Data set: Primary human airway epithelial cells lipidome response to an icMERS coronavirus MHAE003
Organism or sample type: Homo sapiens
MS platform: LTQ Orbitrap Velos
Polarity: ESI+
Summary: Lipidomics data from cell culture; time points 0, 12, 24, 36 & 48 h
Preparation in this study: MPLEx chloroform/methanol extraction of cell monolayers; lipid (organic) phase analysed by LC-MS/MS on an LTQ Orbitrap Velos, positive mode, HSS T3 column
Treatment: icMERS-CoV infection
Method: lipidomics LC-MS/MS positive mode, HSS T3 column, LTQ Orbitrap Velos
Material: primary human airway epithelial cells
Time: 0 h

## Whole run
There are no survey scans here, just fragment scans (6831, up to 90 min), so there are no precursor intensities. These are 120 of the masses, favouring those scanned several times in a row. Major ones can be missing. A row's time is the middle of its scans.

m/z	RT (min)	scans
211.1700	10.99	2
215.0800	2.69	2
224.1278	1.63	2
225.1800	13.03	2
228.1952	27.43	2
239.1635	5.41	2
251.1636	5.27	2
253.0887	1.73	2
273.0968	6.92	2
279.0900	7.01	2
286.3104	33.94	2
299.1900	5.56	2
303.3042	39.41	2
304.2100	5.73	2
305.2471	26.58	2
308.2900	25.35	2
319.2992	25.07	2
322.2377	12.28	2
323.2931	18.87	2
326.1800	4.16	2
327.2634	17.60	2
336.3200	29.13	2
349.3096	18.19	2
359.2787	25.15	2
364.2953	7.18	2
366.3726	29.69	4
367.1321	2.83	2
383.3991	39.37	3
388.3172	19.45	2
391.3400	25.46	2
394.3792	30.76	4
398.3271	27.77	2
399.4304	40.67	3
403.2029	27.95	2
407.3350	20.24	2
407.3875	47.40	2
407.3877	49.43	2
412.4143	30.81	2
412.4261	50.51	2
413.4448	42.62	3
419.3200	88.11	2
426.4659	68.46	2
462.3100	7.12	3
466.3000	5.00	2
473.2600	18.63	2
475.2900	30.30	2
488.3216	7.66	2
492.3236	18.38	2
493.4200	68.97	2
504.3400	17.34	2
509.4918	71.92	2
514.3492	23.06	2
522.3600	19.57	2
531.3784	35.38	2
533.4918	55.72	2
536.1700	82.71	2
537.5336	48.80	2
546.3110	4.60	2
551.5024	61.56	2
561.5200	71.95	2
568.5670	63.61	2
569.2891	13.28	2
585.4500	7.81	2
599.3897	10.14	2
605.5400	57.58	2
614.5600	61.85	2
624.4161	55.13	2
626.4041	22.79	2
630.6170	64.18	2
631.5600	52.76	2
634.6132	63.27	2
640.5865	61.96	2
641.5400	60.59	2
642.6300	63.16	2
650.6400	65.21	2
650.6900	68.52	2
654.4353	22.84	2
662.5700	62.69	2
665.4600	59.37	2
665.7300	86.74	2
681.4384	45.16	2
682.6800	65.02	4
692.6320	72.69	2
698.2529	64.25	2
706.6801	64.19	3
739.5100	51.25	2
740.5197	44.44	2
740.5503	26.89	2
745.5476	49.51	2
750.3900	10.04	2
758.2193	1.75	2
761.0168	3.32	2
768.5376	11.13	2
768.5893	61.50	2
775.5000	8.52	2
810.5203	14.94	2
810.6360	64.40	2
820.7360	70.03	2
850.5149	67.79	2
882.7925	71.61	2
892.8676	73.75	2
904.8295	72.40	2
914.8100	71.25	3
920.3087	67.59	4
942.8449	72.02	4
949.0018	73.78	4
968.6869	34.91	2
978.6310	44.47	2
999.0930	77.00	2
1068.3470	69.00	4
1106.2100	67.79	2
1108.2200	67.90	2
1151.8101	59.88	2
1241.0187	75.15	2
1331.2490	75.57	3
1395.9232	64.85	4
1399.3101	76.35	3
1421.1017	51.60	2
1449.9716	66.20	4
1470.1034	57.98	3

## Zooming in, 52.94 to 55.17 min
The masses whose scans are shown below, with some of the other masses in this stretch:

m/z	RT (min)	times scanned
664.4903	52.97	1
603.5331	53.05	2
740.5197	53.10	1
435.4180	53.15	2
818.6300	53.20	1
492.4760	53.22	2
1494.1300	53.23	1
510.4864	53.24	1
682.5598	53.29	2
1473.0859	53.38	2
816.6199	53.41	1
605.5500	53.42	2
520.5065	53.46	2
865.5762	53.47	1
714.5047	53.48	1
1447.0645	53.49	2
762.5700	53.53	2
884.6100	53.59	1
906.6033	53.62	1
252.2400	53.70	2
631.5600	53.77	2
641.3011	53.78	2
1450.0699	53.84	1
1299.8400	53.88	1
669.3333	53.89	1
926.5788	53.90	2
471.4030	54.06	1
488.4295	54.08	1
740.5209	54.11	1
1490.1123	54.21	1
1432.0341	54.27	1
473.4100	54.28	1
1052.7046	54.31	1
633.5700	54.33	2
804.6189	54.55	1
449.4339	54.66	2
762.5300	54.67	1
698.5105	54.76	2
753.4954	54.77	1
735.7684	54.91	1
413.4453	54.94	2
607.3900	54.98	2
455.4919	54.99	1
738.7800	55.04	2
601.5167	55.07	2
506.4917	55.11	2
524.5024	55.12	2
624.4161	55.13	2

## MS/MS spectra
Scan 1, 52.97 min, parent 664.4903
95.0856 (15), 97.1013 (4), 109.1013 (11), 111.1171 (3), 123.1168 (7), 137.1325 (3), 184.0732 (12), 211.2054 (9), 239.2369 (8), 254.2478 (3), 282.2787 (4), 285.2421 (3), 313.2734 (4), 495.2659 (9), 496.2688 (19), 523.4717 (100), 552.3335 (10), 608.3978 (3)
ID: Composition C35H71NO8P+; not identified further. Estimated probability 1.00.
Peaks:
523.4717 C33H63O4+
313.2734 C19H37O3+
282.2787 C18H36NO+
239.2369 C16H31O+
211.2054 C14H27O+
184.0732 C5H15NO4P+
123.1168 C9H15+
109.1013 C8H13+
97.1013 C7H13+
95.0856 C7H11+

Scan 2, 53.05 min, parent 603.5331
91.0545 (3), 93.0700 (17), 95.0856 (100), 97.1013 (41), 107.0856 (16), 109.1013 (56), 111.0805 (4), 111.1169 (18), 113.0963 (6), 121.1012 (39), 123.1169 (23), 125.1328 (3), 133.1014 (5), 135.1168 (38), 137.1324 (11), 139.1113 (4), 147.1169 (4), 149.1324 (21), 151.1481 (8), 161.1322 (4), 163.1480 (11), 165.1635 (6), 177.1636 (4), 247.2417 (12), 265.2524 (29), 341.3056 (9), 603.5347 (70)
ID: Likely formula C39H72O5 ([M+H-H2O]+, ion C39H71O4+). Estimated probability 0.90. Class: Glycerolipids.
Peaks:
603.5347 C39H71O4+ (precursor)
341.3056 C21H41O3+
265.2524 C18H33O+
247.2417 C18H31+
177.1636 C13H21+
165.1635 C12H21+
163.1480 C12H19+
161.1322 C12H17+
151.1481 C11H19+
149.1324 C11H17+
137.1324 C10H17+
135.1168 C10H15+
133.1014 C10H13+
123.1169 C9H15+
121.1012 C9H13+
113.0963 C7H13O+
111.1169 C8H15+
111.0805 C7H11O+
109.1013 C8H13+
107.0856 C8H11+
97.1013 C7H13+
95.0856 C7H11+
93.0700 C7H9+

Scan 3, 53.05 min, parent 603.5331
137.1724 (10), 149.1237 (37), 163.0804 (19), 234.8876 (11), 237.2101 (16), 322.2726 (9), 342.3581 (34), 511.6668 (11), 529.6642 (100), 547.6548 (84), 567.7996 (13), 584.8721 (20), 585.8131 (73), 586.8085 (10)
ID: Composition C39H71O4+; not identified further. This scan alone may not settle the call.

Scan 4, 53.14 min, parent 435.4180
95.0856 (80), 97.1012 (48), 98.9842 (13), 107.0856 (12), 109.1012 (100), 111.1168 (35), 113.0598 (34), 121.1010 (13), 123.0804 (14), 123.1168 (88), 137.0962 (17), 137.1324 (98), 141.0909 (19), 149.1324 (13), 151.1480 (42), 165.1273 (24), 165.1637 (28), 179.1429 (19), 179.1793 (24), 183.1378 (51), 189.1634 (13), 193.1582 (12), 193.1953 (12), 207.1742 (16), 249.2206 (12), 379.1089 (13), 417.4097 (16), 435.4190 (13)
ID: Composition C29H55O2+; not identified further. Estimated probability 0.93.
Peaks:
435.4190 C29H55O2+ (precursor)
417.4097 C29H53O+ (loss of H2O)
249.2206 C17H29O+
207.1742 C14H23O+
193.1953 C14H25+
193.1582 C13H21O+
189.1634 C14H21+
183.1378 C11H19O2+
179.1793 C13H23+
179.1429 C12H19O+
165.1637 C12H21+
165.1273 C11H17O+
151.1480 C11H19+
149.1324 C11H17+
141.0909 C8H13O2+
137.1324 C10H17+
137.0962 C9H13O+
123.1168 C9H15+
123.0804 C8H11O+
121.1010 C9H13+
113.0598 C6H9O2+
111.1168 C8H15+
109.1012 C8H13+
107.0856 C8H11+
97.1012 C7H13+
95.0856 C7H11+

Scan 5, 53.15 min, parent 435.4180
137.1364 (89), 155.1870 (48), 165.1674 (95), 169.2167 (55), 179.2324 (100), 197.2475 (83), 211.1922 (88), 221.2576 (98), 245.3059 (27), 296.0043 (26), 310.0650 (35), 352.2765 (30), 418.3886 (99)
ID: Composition C29H55O2+; not identified further. This scan alone may not settle the call. Much of the strong signal is not assigned to this ion.

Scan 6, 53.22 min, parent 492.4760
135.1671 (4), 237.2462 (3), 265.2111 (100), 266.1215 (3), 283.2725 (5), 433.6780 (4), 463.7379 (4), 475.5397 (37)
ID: Composition C32H62NO2+; not identified further. This scan alone may not settle the call. Much of the strong signal is not assigned to this ion.

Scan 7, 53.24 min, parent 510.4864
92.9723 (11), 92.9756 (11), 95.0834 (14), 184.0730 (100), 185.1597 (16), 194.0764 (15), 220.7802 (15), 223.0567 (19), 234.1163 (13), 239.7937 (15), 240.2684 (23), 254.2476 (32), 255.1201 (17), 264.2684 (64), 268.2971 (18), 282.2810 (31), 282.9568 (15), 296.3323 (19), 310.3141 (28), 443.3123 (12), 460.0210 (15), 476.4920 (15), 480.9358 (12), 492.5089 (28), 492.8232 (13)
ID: Fragments are those of a ceramide. Mass fits Cer 18:1;O2/14:0, C32H63NO3, as [M+H]+. Double-bond positions are not determined.
Peaks:
296.3323 C20H42N+
264.2684 C18H34N+
254.2476 C16H32NO+
240.2684 C16H34N+

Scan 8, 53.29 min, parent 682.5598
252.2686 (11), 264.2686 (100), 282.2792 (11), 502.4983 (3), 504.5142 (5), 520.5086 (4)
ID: A weak lead: HexCer 34:1;O2, C40H77NO8, [M+H-H2O]+. Estimated probability 0.60.
Peaks:
520.5086 C34H66NO2+
504.5142 C34H66NO+
282.2792 C18H36NO+
264.2686 C18H34N+
252.2686 C17H34N+

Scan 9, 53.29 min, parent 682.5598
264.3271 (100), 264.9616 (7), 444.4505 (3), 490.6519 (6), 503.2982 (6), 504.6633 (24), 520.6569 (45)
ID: Composition C40H76NO7+; not identified further. This scan alone may not settle the call. Much of the strong signal is not assigned to this ion.

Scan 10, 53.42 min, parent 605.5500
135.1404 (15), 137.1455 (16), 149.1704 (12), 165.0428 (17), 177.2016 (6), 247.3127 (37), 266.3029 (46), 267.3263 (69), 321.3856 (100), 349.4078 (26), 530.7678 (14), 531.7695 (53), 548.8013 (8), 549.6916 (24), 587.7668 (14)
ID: Composition C39H73O4+; not identified further. This scan alone may not settle the call.

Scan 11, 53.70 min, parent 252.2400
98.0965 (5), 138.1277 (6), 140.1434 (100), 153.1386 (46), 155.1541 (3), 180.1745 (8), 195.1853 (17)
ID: Likely formula C15H29N3 ([M+H]+, ion C15H30N3+). Estimated probability 0.76.
Peaks:
195.1853 C12H23N2+ (loss of C3H7N)
180.1745 C12H22N+ (loss of C3H8N2)
153.1386 C9H17N2+ (loss of C6H13N)
140.1434 C9H18N+
138.1277 C9H16N+
98.0965 C6H12N+

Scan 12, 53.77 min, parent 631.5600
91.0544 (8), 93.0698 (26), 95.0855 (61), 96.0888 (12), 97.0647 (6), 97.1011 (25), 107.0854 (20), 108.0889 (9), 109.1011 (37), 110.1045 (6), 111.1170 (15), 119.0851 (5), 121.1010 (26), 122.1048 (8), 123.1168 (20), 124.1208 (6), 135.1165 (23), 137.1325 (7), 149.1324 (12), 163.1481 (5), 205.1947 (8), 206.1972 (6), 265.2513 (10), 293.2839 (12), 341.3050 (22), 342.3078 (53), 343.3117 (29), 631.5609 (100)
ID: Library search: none. No confident formula. By mass alone: 163.1481 C12H19+, 149.1324 C11H17+, 137.1325 C10H17+, 135.1165 C10H15+, 123.1168 C9H15+, 121.1010 C9H13+, 119.0851 C9H11+, 111.1170 C8H15+, 109.1011 C8H13+, 107.0854 C8H11+, 97.1011 C7H13+, 97.0647 C6H9O+, 95.0855 C7H11+, 93.0698 C7H9+, 91.0544 C7H7+.

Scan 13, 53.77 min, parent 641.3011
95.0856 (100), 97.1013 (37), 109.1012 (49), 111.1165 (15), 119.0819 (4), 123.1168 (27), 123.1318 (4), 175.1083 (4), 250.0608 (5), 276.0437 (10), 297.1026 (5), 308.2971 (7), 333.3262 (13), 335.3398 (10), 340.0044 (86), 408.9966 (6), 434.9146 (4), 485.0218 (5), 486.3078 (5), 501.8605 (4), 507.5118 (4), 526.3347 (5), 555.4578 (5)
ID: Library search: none. No confident formula. By mass alone: 123.1168 C9H15+, 111.1165 C8H15+, 109.1012 C8H13+, 97.1013 C7H13+, 95.0856 C7H11+.

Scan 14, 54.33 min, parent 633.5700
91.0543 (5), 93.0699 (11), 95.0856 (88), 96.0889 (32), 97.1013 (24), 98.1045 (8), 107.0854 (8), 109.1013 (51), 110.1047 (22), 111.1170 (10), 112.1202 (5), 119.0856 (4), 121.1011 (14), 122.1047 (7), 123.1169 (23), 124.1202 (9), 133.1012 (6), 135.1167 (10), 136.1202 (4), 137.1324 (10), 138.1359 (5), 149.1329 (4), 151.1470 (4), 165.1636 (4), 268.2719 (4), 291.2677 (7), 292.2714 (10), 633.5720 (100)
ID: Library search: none. No confident formula. By mass alone: 165.1636 C12H21+, 149.1329 C11H17+, 137.1324 C10H17+, 135.1167 C10H15+, 133.1012 C10H13+, 123.1169 C9H15+, 121.1011 C9H13+, 111.1170 C8H15+, 109.1013 C8H13+, 107.0854 C8H11+, 97.1013 C7H13+, 95.0856 C7H11+, 93.0699 C7H9+, 91.0543 C7H7+.

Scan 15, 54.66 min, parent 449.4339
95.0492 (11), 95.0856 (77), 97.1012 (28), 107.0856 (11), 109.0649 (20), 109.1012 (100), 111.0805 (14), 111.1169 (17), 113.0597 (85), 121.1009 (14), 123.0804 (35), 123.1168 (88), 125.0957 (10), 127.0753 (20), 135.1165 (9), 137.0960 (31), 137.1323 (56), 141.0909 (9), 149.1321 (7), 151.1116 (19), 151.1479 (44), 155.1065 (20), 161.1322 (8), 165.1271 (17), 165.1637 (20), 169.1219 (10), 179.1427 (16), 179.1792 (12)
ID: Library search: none. Candidate ion formulas, none certain: C30H57O2+ 0.90. Assuming C30H57O2+: fragment formulas: 179.1792 C13H23+, 179.1427 C12H19O+, 169.1219 C10H17O2+, 165.1637 C12H21+, 165.1271 C11H17O+, 161.1322 C12H17+, 155.1065 C9H15O2+, 151.1479 C11H19+, 151.1116 C10H15O+, 149.1321 C11H17+, 141.0909 C8H13O2+, 137.1323 C10H17+, 137.0960 C9H13O+, 135.1165 C10H15+, 127.0753 C7H11O2+, 125.0957 C8H13O+, 123.1168 C9H15+, 123.0804 C8H11O+, 121.1009 C9H13+, 113.0597 C6H9O2+, 111.1169 C8H15+, 111.0805 C7H11O+, 109.1012 C8H13+, 109.0649 C7H9O+, 107.0856 C8H11+, 97.1012 C7H13+, 95.0856 C7H11+, 95.0492 C6H7O+.

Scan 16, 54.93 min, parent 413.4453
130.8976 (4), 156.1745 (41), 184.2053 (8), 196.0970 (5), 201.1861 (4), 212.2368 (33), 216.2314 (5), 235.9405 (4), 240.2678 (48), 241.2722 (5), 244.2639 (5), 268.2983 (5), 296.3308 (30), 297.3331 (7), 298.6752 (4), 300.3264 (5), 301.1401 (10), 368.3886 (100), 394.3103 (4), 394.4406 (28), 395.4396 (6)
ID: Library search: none. Candidate ion formulas, none certain: C26H57N2O+ 0.70. If right, neutral C26H56N2O, [M+H]+. Assuming C26H57N2O+: assigned ions: 368.3886 C24H50NO+, 300.3264 C19H42NO+, 296.3308 C20H42N+, 244.2639 C15H34NO+, 240.2678 C16H34N+, 216.2314 C13H30NO+, 212.2368 C14H30N+, 184.2053 C12H26N+, 156.1745 C10H22N+. Neutral losses: C2H7N to 368.3886.

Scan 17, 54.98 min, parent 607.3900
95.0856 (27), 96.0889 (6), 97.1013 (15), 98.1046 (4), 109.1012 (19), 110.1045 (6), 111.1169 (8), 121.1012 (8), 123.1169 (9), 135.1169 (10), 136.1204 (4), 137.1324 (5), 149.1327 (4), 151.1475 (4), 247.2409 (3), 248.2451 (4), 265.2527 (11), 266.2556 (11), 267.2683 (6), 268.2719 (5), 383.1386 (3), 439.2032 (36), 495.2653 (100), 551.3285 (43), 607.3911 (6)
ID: Likely formula C38H55O4P ([M+H]+, ion C38H56O4P+). Estimated probability 0.81.
Candidates for C38H55O4P [M+H]+, with the chance of each:
CC(C)(C)c1ccc(OP(=O)(Oc2ccc(C(C)(C)C)cc2C(C)(C)C)Oc2ccc(C(C)(C)C)cc2C(C)(C)C)cc1 (in silico): 0.15
(2-tert-butylphenyl) bis(2,4-ditert-butylphenyl) phosphate, CC(C)(C)c1ccc(OP(=O)(Oc2ccccc2C(C)(C)C)Oc2ccc(C(C)(C)C)cc2C(C)(C)C)c(C(C)(C)C)c1: 0.06
not listed: 0.79
Peaks:
607.3911 C38H56O4P+ (precursor)
551.3285 C34H48O4P+ (loss of C4H8)
495.2653 C30H40O4P+
439.2032 C26H32O4P+
267.2683 C18H35O+
265.2527 C18H33O+
149.1327 C11H17+
137.1324 C10H17+
135.1169 C10H15+
123.1169 C9H15+
121.1012 C9H13+
111.1169 C8H15+
109.1012 C8H13+
97.1013 C7H13+
95.0856 C7H11+

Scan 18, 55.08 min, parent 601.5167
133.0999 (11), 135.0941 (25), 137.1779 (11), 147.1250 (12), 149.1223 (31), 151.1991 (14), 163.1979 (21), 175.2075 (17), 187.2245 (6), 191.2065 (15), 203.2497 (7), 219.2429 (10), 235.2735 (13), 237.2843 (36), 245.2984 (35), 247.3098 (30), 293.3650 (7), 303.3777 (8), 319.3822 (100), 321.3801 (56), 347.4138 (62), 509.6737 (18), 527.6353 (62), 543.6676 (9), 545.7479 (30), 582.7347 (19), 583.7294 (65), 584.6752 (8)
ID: Best ion formula, uncertain: C39H69O4+. This scan alone may not settle the call.

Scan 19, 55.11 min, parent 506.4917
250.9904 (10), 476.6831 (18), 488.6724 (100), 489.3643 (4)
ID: Composition C33H64NO2+; not identified further. This scan alone may not settle the call. Much of the strong signal is not assigned to this ion.

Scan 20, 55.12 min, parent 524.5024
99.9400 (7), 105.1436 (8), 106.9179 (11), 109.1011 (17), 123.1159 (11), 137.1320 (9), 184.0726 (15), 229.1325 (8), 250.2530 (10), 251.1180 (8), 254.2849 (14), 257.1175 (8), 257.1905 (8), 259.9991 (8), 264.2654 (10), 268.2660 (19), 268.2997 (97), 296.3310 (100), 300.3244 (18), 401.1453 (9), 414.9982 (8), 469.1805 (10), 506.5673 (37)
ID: Best ion formula, uncertain: C33H66NO3+. This scan alone may not settle the call. Estimated probability 0.78.
Peaks:
296.3310 C20H42N+
268.2997 C18H38N+
254.2849 C17H36N+
250.2530 C17H32N+
137.1320 C10H17+
123.1159 C9H15+
109.1011 C8H13+

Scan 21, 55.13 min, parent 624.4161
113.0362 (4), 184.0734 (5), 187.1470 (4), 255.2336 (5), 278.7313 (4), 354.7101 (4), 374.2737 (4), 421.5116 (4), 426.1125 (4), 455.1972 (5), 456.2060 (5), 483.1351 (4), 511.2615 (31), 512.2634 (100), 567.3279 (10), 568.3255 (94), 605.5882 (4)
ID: Best ion formula, uncertain: C38H59NO4P+. This ion alone may not settle the call. Much of the strong signal is not assigned to this ion.

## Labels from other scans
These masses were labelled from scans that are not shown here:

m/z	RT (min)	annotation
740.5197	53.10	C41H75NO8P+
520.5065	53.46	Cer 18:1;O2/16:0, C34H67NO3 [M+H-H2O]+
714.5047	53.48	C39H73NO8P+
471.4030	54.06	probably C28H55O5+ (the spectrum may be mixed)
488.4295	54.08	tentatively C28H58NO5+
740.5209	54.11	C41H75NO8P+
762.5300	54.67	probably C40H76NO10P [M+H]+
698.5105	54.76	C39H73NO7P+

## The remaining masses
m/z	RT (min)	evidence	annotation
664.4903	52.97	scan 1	C35H71NO8P+
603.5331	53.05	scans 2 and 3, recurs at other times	probably C39H72O5 [M+H-H2O]+ (perhaps background, or a peak's tail)
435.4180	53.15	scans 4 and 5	C29H55O2+
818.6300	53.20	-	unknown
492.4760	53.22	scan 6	probably C32H62NO2+ (the spectrum may be mixed)
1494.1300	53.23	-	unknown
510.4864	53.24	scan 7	Cer 18:1;O2/14:0, C32H63NO3 [M+H]+
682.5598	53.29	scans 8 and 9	tentatively HexCer 34:1;O2, C40H77NO8 [M+H-H2O]+
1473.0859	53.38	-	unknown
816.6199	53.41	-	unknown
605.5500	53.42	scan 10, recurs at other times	probably C39H73O4+ (perhaps background, or a peak's tail)
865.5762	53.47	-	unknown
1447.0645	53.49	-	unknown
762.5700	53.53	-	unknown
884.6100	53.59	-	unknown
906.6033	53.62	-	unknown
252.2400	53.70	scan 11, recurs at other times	probably C15H29N3 [M+H]+ (perhaps background, or a peak's tail)
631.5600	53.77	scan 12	unknown
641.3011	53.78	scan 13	unknown
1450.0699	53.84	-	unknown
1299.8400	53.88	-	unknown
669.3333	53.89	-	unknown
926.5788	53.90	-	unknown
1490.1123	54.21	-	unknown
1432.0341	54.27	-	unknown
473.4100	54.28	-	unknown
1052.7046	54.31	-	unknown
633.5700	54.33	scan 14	unknown
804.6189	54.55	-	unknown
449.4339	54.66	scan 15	unknown
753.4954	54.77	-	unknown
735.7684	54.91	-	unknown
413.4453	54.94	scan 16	unknown
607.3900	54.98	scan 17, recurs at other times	probably C38H55O4P [M+H]+ (perhaps background, or a peak's tail)
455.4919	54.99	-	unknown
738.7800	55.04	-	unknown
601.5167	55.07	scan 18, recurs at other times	tentatively C39H69O4+ (perhaps background, or a peak's tail)
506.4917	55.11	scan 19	probably C33H64NO2+ (the spectrum may be mixed)
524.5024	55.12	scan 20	tentatively C33H66NO3+
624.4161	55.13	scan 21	tentatively C38H59NO4P+ (the spectrum may be mixed)